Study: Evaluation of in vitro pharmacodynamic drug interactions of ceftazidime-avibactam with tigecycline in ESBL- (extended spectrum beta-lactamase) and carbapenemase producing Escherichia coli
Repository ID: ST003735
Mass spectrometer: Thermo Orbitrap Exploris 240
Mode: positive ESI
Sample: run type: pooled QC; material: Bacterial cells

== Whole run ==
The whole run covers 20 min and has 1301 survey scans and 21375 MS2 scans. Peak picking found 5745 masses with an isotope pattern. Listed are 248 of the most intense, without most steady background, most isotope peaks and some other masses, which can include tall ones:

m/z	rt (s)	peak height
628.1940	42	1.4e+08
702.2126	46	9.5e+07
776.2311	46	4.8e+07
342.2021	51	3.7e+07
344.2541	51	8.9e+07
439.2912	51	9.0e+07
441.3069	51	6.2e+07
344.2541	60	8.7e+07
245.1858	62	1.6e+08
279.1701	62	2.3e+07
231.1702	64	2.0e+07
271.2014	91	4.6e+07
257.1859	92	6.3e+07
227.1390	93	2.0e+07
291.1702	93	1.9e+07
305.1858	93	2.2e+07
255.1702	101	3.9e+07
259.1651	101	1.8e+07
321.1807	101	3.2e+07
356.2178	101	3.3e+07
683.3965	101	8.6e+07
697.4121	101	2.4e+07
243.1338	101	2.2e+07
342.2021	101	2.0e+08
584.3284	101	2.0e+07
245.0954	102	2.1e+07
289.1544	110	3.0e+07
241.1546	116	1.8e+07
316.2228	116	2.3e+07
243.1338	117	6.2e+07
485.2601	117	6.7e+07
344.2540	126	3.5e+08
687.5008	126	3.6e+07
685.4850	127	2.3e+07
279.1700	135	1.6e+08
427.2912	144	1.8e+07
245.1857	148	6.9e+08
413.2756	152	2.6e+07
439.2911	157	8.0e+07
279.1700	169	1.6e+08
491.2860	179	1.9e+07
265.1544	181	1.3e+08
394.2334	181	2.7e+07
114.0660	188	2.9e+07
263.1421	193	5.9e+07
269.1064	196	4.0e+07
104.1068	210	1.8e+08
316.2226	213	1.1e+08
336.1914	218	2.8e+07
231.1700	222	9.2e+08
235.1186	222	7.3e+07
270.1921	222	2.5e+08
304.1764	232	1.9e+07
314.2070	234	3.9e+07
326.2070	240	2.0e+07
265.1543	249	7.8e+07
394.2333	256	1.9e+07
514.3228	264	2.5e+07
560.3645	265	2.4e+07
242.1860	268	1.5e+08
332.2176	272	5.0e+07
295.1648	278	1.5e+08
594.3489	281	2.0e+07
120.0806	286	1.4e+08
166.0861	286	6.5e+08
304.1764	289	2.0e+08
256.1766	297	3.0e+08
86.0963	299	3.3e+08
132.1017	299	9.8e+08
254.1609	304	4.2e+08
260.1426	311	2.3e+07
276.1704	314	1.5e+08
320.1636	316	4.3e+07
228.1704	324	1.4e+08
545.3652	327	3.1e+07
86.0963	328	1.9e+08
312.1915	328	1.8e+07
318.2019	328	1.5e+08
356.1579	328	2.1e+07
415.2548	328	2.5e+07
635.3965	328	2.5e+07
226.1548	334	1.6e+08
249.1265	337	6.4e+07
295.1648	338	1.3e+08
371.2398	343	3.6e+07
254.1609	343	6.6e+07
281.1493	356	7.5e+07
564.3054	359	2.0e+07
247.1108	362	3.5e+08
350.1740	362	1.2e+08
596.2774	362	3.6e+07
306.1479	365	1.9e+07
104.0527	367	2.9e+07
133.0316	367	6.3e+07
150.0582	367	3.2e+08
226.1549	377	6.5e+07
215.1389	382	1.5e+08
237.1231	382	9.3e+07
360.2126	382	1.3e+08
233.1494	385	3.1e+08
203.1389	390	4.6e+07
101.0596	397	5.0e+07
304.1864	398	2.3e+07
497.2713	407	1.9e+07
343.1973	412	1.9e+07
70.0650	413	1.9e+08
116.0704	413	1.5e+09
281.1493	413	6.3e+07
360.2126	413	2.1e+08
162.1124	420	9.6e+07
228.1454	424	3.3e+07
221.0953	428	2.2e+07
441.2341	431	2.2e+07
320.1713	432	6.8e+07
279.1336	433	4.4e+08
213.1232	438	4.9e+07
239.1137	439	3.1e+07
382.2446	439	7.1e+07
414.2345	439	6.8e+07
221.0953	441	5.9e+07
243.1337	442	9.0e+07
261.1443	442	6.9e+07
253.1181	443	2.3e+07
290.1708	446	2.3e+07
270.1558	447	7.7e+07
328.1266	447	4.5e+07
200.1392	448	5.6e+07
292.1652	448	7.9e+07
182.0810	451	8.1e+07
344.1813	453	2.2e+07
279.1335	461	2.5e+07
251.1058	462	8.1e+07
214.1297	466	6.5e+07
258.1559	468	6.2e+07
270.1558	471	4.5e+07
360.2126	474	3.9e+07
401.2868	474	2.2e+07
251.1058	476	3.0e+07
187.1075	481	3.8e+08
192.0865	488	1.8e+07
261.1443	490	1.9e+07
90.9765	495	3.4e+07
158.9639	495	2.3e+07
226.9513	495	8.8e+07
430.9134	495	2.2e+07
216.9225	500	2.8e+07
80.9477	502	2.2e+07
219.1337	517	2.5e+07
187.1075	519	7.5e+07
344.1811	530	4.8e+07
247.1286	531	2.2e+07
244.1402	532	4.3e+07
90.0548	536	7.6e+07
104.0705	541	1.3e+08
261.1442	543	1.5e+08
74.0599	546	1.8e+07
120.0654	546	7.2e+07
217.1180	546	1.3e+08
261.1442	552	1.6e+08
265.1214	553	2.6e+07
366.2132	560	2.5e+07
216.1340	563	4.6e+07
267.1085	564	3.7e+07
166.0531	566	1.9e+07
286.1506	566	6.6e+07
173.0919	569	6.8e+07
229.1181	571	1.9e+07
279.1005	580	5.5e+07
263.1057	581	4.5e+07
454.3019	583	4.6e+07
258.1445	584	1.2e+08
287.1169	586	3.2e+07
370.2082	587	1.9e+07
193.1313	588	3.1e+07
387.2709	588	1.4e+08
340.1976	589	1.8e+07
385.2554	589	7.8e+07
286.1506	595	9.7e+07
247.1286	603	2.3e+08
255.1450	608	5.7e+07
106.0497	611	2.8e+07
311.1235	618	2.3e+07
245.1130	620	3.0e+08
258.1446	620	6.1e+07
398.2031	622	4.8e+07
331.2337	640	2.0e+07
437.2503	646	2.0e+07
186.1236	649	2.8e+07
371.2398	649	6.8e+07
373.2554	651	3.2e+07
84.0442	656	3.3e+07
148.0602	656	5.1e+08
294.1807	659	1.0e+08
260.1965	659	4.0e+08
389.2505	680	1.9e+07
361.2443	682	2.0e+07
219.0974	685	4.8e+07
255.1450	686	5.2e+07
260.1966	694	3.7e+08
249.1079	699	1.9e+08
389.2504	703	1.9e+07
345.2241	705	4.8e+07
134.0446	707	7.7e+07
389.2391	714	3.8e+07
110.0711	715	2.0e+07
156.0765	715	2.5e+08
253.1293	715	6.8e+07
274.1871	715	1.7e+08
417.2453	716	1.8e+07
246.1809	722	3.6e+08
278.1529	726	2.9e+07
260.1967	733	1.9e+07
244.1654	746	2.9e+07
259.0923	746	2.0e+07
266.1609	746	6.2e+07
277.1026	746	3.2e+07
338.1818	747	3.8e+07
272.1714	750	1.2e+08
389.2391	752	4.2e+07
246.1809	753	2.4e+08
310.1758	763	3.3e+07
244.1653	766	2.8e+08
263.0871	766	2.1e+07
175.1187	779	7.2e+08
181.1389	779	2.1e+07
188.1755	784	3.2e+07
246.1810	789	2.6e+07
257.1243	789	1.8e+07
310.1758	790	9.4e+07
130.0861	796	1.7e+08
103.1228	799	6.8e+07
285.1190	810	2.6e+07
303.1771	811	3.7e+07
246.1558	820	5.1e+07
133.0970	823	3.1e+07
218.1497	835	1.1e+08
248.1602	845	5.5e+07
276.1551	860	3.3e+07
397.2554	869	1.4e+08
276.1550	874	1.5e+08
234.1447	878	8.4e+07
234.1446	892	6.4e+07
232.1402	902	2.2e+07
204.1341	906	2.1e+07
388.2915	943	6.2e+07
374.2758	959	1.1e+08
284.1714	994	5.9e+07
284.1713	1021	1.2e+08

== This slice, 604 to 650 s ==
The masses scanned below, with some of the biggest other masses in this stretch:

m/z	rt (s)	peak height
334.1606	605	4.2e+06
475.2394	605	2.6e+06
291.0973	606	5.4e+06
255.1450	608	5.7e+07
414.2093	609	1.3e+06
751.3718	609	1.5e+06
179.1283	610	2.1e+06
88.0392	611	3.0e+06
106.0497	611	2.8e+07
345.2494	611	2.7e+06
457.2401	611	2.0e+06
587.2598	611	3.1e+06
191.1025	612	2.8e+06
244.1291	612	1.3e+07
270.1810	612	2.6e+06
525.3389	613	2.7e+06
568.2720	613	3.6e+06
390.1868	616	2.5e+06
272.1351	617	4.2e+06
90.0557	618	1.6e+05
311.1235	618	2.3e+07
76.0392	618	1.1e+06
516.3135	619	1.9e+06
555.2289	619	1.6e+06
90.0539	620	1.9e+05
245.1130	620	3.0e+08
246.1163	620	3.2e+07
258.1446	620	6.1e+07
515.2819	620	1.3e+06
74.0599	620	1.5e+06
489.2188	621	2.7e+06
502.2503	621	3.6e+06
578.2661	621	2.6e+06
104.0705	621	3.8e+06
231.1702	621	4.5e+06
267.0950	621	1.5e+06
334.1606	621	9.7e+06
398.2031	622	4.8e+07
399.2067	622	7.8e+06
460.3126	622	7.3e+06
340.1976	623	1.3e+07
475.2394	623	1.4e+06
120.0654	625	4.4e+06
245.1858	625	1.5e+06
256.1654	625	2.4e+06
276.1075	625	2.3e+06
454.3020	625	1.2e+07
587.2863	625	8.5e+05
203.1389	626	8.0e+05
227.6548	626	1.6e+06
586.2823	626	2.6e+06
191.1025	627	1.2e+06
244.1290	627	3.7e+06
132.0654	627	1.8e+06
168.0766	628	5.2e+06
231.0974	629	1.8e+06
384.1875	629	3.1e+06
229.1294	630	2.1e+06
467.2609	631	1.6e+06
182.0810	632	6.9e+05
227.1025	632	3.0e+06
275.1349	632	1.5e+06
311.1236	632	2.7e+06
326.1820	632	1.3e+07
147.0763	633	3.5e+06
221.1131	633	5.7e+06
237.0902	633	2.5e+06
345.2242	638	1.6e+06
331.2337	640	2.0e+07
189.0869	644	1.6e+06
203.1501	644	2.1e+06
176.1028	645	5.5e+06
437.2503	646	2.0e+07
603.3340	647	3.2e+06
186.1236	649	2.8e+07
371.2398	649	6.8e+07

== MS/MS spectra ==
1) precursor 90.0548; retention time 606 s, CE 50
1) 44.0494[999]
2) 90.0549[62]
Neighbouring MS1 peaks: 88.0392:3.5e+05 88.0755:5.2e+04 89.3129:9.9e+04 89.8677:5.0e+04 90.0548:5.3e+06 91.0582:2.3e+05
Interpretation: Likely formula C3H7NO2 ([M+H]+, ion C3H8NO2+). This scan alone may not settle the call.
Peaks:
90.0549: precursor
44.0494: C2H6N+
Possible structures for C3H7NO2 [M+H]+ (probability):
0.31 Alanine, CC(N)C(=O)O
0.03 beta-Alanine, NCCC(=O)O
0.66 not listed

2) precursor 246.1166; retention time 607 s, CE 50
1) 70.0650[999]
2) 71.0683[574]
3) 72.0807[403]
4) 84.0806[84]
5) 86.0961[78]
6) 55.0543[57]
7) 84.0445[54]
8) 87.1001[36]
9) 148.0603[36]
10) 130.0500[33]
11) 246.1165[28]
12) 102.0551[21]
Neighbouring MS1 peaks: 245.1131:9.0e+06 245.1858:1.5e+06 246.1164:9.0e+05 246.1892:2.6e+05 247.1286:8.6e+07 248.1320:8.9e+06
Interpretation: Likely formula C10H16N2O5 ([M+H]+, ion C10H17N2O5+). Likely class: Carboxylic acids and derivatives. The selected precursor is its M+1 isotope peak.

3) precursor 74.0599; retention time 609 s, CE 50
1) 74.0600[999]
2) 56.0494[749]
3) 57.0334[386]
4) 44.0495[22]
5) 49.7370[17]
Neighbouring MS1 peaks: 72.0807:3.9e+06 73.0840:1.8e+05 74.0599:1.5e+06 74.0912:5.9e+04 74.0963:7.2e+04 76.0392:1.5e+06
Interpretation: The ion is C3H8NO+. May be an in-source fragment.
Peaks:
74.0600: precursor
57.0334: C3H5O+
56.0494: C3H6N+

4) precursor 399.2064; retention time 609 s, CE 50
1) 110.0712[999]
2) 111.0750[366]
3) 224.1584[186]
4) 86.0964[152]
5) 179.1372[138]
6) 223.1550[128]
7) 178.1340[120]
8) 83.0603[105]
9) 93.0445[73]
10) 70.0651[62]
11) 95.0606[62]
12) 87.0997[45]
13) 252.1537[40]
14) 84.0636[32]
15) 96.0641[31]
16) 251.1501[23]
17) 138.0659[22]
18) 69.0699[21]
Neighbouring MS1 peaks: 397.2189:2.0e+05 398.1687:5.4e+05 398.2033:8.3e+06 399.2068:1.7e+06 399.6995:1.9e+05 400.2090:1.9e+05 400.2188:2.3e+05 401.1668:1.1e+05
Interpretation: Likely formula C17H27N5O6 ([M+H]+, ion C17H28N5O6+). Likely class: Polypeptides. The selected precursor is its M+1 isotope peak.

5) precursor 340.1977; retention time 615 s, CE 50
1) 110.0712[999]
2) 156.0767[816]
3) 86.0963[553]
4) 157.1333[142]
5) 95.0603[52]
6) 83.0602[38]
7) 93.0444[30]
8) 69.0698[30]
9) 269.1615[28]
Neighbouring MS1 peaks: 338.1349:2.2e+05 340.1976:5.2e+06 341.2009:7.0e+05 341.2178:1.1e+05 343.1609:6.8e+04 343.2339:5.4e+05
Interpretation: Likely formula C15H25N5O4 ([M+H]+, ion C15H26N5O4+). Likely class: Polypeptides.
Peaks:
157.1333: C8H17N2O+
156.0767: C6H10N3O2+
110.0712: C5H8N3+
95.0603: C5H7N2+
86.0963: C5H12N+
Possible structures for C15H25N5O4 [M+H]+ (probability):
0.46 CCC(C)C(NC(=O)C(C)N)C(=O)NC(Cc1cnc[nH]1)C(=O)O
0.05 CC(C)CC(NC(=O)C(C)N)C(=O)NC(Cc1cnc[nH]1)C(=O)O
0.49 not listed

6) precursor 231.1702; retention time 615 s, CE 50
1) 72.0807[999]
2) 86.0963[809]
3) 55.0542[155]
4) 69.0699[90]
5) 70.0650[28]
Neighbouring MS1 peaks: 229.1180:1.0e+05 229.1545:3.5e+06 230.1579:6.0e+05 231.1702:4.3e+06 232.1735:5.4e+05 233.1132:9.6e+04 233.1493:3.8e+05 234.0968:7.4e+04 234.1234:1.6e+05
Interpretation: Neutral formula C11H22N2O3 ([M+H]+); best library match ValylIsoleucine, SMILES CCC(C)C(NC(=O)C(N)C(C)C)C(=O)O. A positional isomer or stereoisomer could give the same spectrum. Class: Carboxylic acids and derivatives.
Peaks:
86.0963: C5H12N+
72.0807: C4H10N+
70.0650: C4H8N+
55.0542: C4H7+

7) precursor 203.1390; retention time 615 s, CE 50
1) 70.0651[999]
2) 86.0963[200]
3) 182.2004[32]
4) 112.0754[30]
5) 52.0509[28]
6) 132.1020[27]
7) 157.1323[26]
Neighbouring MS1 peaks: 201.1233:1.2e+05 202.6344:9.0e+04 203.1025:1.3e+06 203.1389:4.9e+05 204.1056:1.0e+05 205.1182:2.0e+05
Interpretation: The ion is C9H19N2O3+.
Peaks:
86.0963: C5H12N+
70.0651: C4H8N+

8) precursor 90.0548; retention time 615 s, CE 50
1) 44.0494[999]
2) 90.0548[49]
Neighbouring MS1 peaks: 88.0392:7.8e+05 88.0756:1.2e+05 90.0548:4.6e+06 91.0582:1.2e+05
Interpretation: Likely formula C3H7NO2 ([M+H]+, ion C3H8NO2+). This scan alone may not settle the call.
Peaks:
90.0548: precursor
44.0494: C2H6N+
Possible structures for C3H7NO2 [M+H]+ (probability):
0.31 Alanine, CC(N)C(=O)O
0.03 Sarcosine, CNCC(=O)O
0.03 beta-Alanine, NCCC(=O)O
0.63 not listed

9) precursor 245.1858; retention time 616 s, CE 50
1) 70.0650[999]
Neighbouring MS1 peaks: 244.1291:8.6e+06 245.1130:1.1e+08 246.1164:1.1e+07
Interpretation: Likely formula C12H24N2O3 ([M+H]+, ion C12H25N2O3+). Likely class: Carboxylic acids and derivatives. This scan alone may not settle the call. The spectrum may be mixed.
Peaks:
70.0650: C4H8N+

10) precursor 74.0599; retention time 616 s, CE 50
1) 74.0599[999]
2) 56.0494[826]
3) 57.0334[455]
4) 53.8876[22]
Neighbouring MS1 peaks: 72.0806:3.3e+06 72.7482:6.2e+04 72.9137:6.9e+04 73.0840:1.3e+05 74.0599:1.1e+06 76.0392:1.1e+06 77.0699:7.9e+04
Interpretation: Likely formula C3H7NO ([M+H]+, ion C3H8NO+).
Peaks:
74.0599: precursor
57.0334: C3H5O+
56.0494: C3H6N+
Possible structures for C3H7NO [M+H]+ (probability):
0.39 Aminoacetone, CC(=O)CN
0.09 Propanamide, CCC(N)=O
0.03 2-aminoprop-2-en-1-ol, C=C(N)CO
0.49 not listed

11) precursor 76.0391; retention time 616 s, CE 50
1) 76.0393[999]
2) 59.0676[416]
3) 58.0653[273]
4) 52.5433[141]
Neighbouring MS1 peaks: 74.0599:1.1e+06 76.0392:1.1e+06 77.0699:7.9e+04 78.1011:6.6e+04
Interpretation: Tentative composition C2H6NO2+.

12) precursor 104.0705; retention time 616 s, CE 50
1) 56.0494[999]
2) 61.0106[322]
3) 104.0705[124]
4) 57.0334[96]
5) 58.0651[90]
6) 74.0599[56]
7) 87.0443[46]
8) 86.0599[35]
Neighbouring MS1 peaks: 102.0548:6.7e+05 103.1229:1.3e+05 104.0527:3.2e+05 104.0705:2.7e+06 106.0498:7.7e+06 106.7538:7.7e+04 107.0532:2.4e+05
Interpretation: Likely formula C4H9NO2 ([M+H]+, ion C4H10NO2+).
Peaks:
104.0705: precursor
87.0443: C4H7O2+
74.0599: C3H8NO+
58.0651: C3H8N+
57.0334: C3H5O+
56.0494: C3H6N+
Possible structures for C4H9NO2 [M+H]+ (probability):
0.11 (3-aminooxetan-3-yl)methanol, NC1(CO)COC1
0.89 not listed

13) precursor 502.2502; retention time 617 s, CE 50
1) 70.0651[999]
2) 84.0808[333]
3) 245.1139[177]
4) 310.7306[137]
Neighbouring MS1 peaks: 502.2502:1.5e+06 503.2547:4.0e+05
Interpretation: Tentative composition C21H36N5O9+.
Peaks:
245.1139: C10H17N2O5+
84.0808: C5H10N+
70.0651: C4H8N+

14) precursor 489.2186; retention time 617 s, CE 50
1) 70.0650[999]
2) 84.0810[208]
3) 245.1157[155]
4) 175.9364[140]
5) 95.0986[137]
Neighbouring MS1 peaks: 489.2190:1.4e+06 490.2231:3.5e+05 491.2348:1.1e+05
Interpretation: Likely formula C10H16N2O5 ([2M+H]+, ion C20H33N4O10+). Likely class: Carboxylic acids and derivatives. This ion alone may not settle the call.
Peaks:
245.1157: C13H15N3O2+•
84.0810: C5H10N+
70.0650: C4H8N+

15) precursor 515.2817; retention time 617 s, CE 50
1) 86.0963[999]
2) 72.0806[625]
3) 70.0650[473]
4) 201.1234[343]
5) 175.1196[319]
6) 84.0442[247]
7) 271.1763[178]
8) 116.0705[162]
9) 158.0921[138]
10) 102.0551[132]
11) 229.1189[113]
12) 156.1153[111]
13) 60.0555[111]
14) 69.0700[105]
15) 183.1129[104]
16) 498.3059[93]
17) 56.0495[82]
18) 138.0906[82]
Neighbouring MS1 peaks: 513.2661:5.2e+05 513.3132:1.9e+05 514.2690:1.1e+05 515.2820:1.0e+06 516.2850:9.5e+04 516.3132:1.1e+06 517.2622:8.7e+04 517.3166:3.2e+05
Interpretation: Small ions: 158.0921 C6H12N3O2+, 116.0705 C5H10NO2+, 102.0551 C4H8NO2+, 86.0963 C5H12N+, 84.0442 C4H6NO+, 72.0806 C4H10N+, 70.0650 C4H8N+, 69.0700 C5H9+, 56.0495 C3H6N+. Formula candidates: C22H39N6O8+, score 0.23. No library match.

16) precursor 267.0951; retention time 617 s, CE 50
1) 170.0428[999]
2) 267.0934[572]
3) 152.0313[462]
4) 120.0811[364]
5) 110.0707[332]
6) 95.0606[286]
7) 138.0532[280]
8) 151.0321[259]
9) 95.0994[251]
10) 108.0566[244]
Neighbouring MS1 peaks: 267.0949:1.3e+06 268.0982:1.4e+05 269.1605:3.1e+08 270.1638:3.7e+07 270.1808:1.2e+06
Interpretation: Tentative composition C10H16N2NaO5+. Likely class: Carboxylic acids and derivatives.
Peaks:
267.0934: precursor
170.0428: C5H9NNaO4+
152.0313: C5H7NNaO3+
138.0532: C5H9NNaO2+
120.0811: C8H10N+
108.0566: C7H8O+•
95.0606: C5H7N2+
Possible structures for C10H16N2O5 [M+Na]+ (probability):
0.11 Glu-Pro, NC(CCC(=O)O)C(=O)N1CCCC1C(=O)O
0.06 gamma-Glutamylproline, NC(CCC(=O)N1CCCC1C(=O)O)C(=O)O
0.83 not listed

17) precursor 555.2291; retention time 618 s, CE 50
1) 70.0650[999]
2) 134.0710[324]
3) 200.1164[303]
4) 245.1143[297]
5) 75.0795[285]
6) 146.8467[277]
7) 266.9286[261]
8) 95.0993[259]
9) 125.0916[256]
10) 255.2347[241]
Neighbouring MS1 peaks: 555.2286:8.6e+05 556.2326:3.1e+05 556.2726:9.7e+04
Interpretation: Small ions: 134.0710 C7H8N3+, 70.0650 C4H8N+. No formula scored well. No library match.

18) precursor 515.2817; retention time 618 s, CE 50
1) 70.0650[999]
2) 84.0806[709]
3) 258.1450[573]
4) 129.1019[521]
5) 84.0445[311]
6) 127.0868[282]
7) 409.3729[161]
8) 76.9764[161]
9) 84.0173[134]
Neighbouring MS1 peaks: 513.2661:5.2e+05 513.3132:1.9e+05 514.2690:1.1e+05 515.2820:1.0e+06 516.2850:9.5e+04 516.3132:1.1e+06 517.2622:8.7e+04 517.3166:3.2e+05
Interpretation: Possibly a dimer of the ion at 258.1450. Small ions: 129.1019 C6H13N2O+, 127.0868 C6H11N2O+, 84.0806 C5H10N+, 84.0445 C4H6NO+, 70.0650 C4H8N+. Formula candidates: C22H39N6O8+, score 0.17. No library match.

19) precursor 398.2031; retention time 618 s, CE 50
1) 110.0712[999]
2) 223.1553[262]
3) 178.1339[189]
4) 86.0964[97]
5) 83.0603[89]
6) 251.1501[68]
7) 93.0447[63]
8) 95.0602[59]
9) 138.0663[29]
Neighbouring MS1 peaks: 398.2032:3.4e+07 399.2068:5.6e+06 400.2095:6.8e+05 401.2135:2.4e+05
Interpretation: [M+H]+ of C17H27N5O6; a weak lead is CCC(C)C(NC(=O)C(N)Cc1cnc[nH]1)C(=O)NC(CCC(=O)O)C(=O)O or something close to it. Likely class: Polypeptides.
Peaks:
251.1501: C12H19N4O2+
223.1553: C11H19N4O+
178.1339: C10H16N3+
110.0712: C5H8N3+
95.0602: C5H7N2+
93.0447: C5H5N2+
86.0964: C5H12N+
83.0603: C4H7N2+
Possible structures for C17H27N5O6 [M+H]+ (probability):
0.40 CCC(C)C(NC(=O)C(N)Cc1cnc[nH]1)C(=O)NC(CCC(=O)O)C(=O)O
0.08 CC(C)CC(NC(=O)C(N)Cc1cnc[nH]1)C(=O)NC(CCC(=O)O)C(=O)O
0.52 not listed

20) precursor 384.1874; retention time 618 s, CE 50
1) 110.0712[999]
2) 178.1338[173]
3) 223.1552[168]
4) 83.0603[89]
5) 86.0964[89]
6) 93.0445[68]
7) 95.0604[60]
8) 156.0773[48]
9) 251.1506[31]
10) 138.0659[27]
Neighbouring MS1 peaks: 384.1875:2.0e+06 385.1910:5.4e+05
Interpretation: [M+H]+ of C16H25N5O6; a weak lead is CC(C)CC(NC(=O)C(N)Cc1cnc[nH]1)C(=O)NC(CC(=O)O)C(=O)O or something close to it. Likely class: Polypeptides.
Peaks:
223.1552: C11H19N4O+
178.1338: C10H16N3+
156.0773: C6H10N3O2+
110.0712: C5H8N3+
95.0604: C5H7N2+
93.0445: C5H5N2+
86.0964: C5H12N+
83.0603: C4H7N2+
Possible structures for C16H25N5O6 [M+H]+ (probability):
0.11 CC(C)CC(NC(=O)C(N)Cc1cnc[nH]1)C(=O)NC(CC(=O)O)C(=O)O
0.06 CCC(C)C(NC(=O)C(N)Cc1cnc[nH]1)C(=O)NC(CC(=O)O)C(=O)O
0.83 not listed

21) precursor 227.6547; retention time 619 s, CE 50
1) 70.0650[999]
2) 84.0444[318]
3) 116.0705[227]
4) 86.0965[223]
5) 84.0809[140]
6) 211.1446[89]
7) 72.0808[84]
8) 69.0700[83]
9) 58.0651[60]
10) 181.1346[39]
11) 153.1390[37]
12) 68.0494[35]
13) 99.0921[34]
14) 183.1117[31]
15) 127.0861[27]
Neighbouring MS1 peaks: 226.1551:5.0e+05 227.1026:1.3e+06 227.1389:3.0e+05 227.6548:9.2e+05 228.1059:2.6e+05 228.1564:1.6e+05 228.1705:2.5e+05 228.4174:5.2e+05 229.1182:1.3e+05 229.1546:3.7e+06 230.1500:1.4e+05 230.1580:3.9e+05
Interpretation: No formula scored well. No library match.

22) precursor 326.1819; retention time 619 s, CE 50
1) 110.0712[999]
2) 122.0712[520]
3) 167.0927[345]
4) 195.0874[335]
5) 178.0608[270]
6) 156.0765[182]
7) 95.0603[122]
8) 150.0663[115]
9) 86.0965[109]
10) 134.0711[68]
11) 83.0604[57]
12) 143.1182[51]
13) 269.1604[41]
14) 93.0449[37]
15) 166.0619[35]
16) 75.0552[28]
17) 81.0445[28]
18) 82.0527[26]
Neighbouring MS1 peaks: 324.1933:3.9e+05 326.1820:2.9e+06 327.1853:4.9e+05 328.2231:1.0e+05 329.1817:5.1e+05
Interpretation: Likely formula C14H23N5O4 ([M+H]+, ion C14H24N5O4+). Likely class: Polypeptides.
Peaks:
269.1604: C12H21N4O3+
195.0874: C8H11N4O2+
178.0608: C8H8N3O2+
167.0927: C7H11N4O+
156.0765: C6H10N3O2+
150.0663: C7H8N3O+
143.1182: C7H15N2O+
134.0711: C7H8N3+
122.0712: C6H8N3+
110.0712: C5H8N3+
95.0603: C5H7N2+
86.0965: C5H12N+
83.0604: C4H7N2+
Possible structures for C14H23N5O4 [M+H]+ (probability):
0.11 CC(C)CC(NC(=O)C(Cc1cnc[nH]1)NC(=O)CN)C(=O)O
0.07 CCC(C)C(NC(=O)C(Cc1cnc[nH]1)NC(=O)CN)C(=O)O
0.82 not listed

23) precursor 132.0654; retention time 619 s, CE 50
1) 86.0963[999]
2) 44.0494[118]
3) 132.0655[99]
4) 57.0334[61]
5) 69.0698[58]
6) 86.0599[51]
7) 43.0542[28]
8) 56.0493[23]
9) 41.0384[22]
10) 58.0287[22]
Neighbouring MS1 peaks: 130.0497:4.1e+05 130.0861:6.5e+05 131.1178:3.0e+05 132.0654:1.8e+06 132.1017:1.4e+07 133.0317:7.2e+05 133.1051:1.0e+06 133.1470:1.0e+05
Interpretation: The ion is C5H10NO3+. Some main peaks are unassigned, so the spectrum may be mixed. The spectrum may be mixed.

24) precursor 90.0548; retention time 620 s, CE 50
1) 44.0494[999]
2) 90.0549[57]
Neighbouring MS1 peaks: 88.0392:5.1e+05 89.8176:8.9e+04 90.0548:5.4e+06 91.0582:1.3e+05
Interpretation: Likely formula C3H7NO2 ([M+H]+, ion C3H8NO2+). Likely class: Carboxylic acids and derivatives. This scan alone may not settle the call.
Peaks:
90.0549: precursor
44.0494: C2H6N+
Possible structures for C3H7NO2 [M+H]+ (probability):
0.46 Alanine, CC(N)C(=O)O
0.12 Sarcosine, CNCC(=O)O
0.42 not listed

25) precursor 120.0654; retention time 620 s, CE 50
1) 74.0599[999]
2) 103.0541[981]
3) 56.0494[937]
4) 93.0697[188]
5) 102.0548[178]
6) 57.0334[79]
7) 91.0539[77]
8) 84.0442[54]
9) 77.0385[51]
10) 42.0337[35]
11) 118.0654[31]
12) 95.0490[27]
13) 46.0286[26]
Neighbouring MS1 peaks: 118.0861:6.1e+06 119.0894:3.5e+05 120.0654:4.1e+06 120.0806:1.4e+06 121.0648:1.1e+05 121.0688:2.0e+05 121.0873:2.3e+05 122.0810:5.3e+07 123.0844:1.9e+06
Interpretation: [M+H]+ of C4H9NO3; best candidate, uncertain: threonine, CC(O)C(N)C(=O)O. Likely class: Carboxylic acids and derivatives.
Peaks:
102.0548: C4H8NO2+
84.0442: C4H6NO+
74.0599: C3H8NO+
57.0334: C3H5O+
56.0494: C3H6N+
Possible structures for C4H9NO3 [M+H]+ (probability):
0.59 threonine, CC(O)C(N)C(=O)O
0.07 O=C(O)CNCCO
0.34 not listed

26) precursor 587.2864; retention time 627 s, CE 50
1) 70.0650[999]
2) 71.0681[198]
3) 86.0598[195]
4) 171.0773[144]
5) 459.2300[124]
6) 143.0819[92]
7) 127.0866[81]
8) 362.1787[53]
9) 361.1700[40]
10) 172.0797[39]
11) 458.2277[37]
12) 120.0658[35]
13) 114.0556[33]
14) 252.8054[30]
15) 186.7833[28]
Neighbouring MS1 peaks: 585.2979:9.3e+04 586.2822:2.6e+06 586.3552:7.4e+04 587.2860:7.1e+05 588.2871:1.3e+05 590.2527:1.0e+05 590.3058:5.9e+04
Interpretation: Likely formula C24H39N7O10 ([M+H]+, ion C24H40N7O10+). Likely class: Polypeptides. The selected precursor is its M+1 isotope peak.

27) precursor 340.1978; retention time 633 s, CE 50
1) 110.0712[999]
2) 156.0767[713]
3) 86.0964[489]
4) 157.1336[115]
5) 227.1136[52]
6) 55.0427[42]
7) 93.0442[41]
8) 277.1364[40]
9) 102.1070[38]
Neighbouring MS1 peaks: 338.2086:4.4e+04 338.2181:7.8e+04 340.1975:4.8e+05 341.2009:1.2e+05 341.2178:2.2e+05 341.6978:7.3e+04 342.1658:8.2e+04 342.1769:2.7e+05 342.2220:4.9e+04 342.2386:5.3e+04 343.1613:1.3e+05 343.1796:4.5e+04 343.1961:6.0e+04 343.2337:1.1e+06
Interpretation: Likely formula C15H25N5O4 ([M+H]+, ion C15H26N5O4+). Likely class: Polypeptides.
Peaks:
227.1136: C9H15N4O3+
157.1336: C8H17N2O+
156.0767: C6H10N3O2+
110.0712: C5H8N3+
93.0442: C5H5N2+
86.0964: C5H12N+
Possible structures for C15H25N5O4 [M+H]+ (probability):
0.46 CCC(C)C(NC(=O)C(C)N)C(=O)NC(Cc1cnc[nH]1)C(=O)O
0.05 CC(C)CC(NC(=O)C(C)N)C(=O)NC(Cc1cnc[nH]1)C(=O)O
0.49 not listed

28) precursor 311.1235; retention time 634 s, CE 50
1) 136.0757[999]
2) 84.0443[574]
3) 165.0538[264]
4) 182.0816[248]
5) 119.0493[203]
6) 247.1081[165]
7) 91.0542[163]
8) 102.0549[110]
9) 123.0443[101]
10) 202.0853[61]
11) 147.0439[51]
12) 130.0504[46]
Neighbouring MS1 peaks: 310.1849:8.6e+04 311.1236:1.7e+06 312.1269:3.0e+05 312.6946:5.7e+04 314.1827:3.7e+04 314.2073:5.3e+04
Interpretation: Level 2: Glutamyltyrosine | C14H18N2O6 | [M+H]+ | NC(CCC(=O)NC(Cc1ccc(O)cc1)C(=O)O)C(=O)O Could also be alpha-Glutamyl-Tyrosine (NC(CCC(=O)O)C(O)=NC(Cc1ccc(O)cc1)C(=O)O). Class: Organic acids and derivatives / Carboxylic acids and derivatives.
Peaks:
202.0853: C12H12NO2+
182.0816: C9H12NO3+
165.0538: C9H9O3+
147.0439: C9H7O2+
136.0757: C8H10NO+
130.0504: C5H8NO3+
123.0443: C7H7O2+
119.0493: C8H7O+
91.0542: C7H7+
84.0443: C4H6NO+

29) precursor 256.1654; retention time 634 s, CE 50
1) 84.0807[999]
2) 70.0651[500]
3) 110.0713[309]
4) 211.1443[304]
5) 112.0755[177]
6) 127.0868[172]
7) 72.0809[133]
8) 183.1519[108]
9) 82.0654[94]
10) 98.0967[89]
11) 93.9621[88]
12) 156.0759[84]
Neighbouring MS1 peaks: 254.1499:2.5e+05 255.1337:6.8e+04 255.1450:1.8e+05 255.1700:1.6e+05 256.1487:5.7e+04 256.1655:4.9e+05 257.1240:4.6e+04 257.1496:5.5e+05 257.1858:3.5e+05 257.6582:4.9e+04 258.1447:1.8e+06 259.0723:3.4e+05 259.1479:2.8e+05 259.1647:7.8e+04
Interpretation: Tentative composition C12H22N3O3+.
Peaks:
211.1443: C11H19N2O2+
156.0759: C6H10N3O2+
127.0868: C6H11N2O+
112.0755: C6H10NO+
110.0713: C5H8N3+
98.0967: C6H12N+
84.0807: C5H10N+
82.0654: C5H8N+
72.0809: C4H10N+
70.0651: C4H8N+
Possible structures for C12H21N3O3 [M+H]+ (probability):
0.15 Pyrrolysine, CC1CC=NC1C(=O)NCCCCC(N)C(=O)O
0.03 NC(CCCCNC(=O)C1CCCC=N1)C(=O)O
0.82 not listed

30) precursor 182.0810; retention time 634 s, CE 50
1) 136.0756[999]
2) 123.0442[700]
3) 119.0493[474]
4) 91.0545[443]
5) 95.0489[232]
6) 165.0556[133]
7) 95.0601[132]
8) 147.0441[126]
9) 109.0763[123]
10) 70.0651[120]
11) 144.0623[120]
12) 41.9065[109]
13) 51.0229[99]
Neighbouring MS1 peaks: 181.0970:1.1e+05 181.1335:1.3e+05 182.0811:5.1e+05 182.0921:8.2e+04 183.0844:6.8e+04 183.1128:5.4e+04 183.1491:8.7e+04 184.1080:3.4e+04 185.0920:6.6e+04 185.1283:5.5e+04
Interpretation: C9H11NO3, seen as [M+H]+. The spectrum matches Tyrosine, NC(Cc1ccc(O)cc1)C(=O)O (MSI level 2). Compound class: Organic acids and derivatives / Carboxylic acids and derivatives.
Peaks:
147.0441: C9H7O2+
136.0756: C8H10NO+
123.0442: C7H7O2+
119.0493: C8H7O+
95.0489: C6H7O+
91.0545: C7H7+

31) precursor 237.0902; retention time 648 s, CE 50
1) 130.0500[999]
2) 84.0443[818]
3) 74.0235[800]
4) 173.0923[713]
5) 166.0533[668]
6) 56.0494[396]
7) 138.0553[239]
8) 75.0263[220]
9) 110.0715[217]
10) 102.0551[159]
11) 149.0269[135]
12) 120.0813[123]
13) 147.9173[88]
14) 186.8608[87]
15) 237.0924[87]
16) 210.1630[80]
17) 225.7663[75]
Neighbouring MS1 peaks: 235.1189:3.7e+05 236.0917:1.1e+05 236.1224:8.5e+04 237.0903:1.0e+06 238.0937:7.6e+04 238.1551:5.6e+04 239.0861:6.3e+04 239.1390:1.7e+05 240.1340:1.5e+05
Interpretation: Likely formula C8H16N2O4S ([M+H]+, ion C8H17N2O4S+). Likely class: Carboxylic acids and derivatives.
Peaks:
237.0924: precursor
173.0923: C7H13N2O3+
166.0533: C5H12NO3S+
149.0269: C5H9O3S+
138.0553: C7H8NO2+
130.0500: C5H8NO3+
120.0813: C8H10N+
102.0551: C4H8NO2+
84.0443: C4H6NO+
74.0235: C2H4NO2+
56.0494: C3H6N+
Possible structures for C8H16N2O4S [M+H]+ (probability):
0.28 2-(2-aminopropanoylamino)-4-methylsulfinylbutanoic acid, CC(N)C(=O)NC(CCS(C)=O)C(=O)O
0.72 not listed

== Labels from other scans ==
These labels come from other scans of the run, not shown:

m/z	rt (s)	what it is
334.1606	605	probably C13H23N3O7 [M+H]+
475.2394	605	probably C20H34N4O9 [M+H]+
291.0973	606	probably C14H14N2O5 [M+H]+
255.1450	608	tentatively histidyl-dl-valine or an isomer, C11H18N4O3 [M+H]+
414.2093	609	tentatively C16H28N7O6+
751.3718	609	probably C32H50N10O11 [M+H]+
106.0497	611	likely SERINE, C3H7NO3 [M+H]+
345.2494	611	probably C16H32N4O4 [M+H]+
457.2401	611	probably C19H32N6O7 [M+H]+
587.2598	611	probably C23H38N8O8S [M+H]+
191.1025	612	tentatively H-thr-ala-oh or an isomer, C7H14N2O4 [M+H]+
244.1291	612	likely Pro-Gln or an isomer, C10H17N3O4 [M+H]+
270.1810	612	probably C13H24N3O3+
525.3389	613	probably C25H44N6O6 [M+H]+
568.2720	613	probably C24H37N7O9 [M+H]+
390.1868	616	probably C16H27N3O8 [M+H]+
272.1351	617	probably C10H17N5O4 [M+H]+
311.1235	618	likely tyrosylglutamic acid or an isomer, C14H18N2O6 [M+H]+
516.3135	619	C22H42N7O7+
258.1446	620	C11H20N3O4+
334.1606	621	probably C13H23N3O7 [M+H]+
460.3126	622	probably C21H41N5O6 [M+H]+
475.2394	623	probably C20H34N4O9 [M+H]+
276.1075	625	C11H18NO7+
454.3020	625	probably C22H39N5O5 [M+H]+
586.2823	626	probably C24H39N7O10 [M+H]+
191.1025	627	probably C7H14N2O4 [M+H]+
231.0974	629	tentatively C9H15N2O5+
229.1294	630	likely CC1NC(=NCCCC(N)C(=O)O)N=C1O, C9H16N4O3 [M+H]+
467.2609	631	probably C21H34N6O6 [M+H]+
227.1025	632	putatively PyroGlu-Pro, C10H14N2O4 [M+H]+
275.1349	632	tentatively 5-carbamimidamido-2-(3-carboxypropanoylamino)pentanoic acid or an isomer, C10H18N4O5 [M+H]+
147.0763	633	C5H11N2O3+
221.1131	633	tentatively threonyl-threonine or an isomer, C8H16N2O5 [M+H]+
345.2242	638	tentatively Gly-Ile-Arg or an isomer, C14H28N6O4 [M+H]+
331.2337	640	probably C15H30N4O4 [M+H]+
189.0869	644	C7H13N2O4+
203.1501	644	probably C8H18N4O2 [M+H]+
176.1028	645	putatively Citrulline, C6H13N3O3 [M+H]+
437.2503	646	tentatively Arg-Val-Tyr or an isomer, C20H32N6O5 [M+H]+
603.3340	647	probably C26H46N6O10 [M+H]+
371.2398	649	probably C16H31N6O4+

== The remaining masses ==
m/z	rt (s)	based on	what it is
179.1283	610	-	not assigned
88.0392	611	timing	probably [M+H-H2O]+ of the molecule that gives 106.0497 (likely SERINE)
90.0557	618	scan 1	probably C3H7NO2 [M+H]+
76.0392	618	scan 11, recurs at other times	tentatively C2H6NO2+ (perhaps background, or a peak's tail)
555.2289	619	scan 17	not assigned
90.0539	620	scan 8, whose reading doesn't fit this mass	not assigned
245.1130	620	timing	probably [M+H]+ of the molecule that gives 489.2188 (C10H16N2O5)
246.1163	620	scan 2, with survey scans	probably an isotope peak of 245.1130
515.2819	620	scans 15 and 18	not assigned
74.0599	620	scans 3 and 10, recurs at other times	probably C3H7NO [M+H]+ (perhaps background, or a peak's tail)
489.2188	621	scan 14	probably C10H16N2O5 [2M+H]+
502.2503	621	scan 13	tentatively C21H36N5O9+
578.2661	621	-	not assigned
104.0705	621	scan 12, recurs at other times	probably C4H9NO2 [M+H]+ (perhaps background, or a peak's tail)
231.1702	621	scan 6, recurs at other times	putatively ValylIsoleucine or an isomer, C11H22N2O3 [M+H]+ (perhaps background, or a peak's tail)
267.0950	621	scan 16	tentatively C10H16N2NaO5+
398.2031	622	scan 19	tentatively CCC(C)C(NC(=O)C(N)Cc1cnc[nH]1)C(=O)NC(CCC(=O)O)C(=O)O or an isomer, C17H27N5O6 [M+H]+
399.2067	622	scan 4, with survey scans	probably an isotope peak of 398.2031
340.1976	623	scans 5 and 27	probably C15H25N5O4 [M+H]+
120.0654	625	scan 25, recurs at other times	tentatively threonine, C4H9NO3 [M+H]+ (perhaps background, or a peak's tail)
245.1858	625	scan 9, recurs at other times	probably C12H24N2O3 [M+H]+ (the spectrum may be mixed) (perhaps background, or a peak's tail)
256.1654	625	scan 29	tentatively C12H22N3O3+
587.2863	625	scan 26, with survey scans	probably an isotope peak of 586.2823
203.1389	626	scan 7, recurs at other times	C9H19N2O3+ (perhaps background, or a peak's tail)
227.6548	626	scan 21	not assigned
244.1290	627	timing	probably [M+NH4]+ of the molecule that gives 227.1025 (putatively PyroGlu-Pro)
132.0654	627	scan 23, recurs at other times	probably C5H10NO3+ (the spectrum may be mixed) (perhaps background, or a peak's tail)
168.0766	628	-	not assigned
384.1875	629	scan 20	tentatively CC(C)CC(NC(=O)C(N)Cc1cnc[nH]1)C(=O)NC(CC(=O)O)C(=O)O or an isomer, C16H25N5O6 [M+H]+
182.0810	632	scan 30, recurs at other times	putatively Tyrosine, C9H11NO3 [M+H]+ (perhaps background, or a peak's tail)
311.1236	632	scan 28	putatively Glutamyltyrosine or an isomer, C14H18N2O6 [M+H]+
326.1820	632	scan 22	probably C14H23N5O4 [M+H]+
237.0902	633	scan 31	probably C8H16N2O4S [M+H]+
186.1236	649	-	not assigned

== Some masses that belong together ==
- At 611 s, 2 masses probably come from one molecule, likely SERINE (C3H7NO3): 106.0497 [M+H]+ and 88.0392 [M+H-H2O]+.
- At 621 s, 2 masses probably come from one molecule, C10H16N2O5: 489.2188 [2M+H]+ and 245.1130 [M+H]+.
- At 632 s, 2 masses probably come from one molecule, putatively PyroGlu-Pro (C10H14N2O4): 227.1025 [M+H]+ and 244.1290 [M+NH4]+.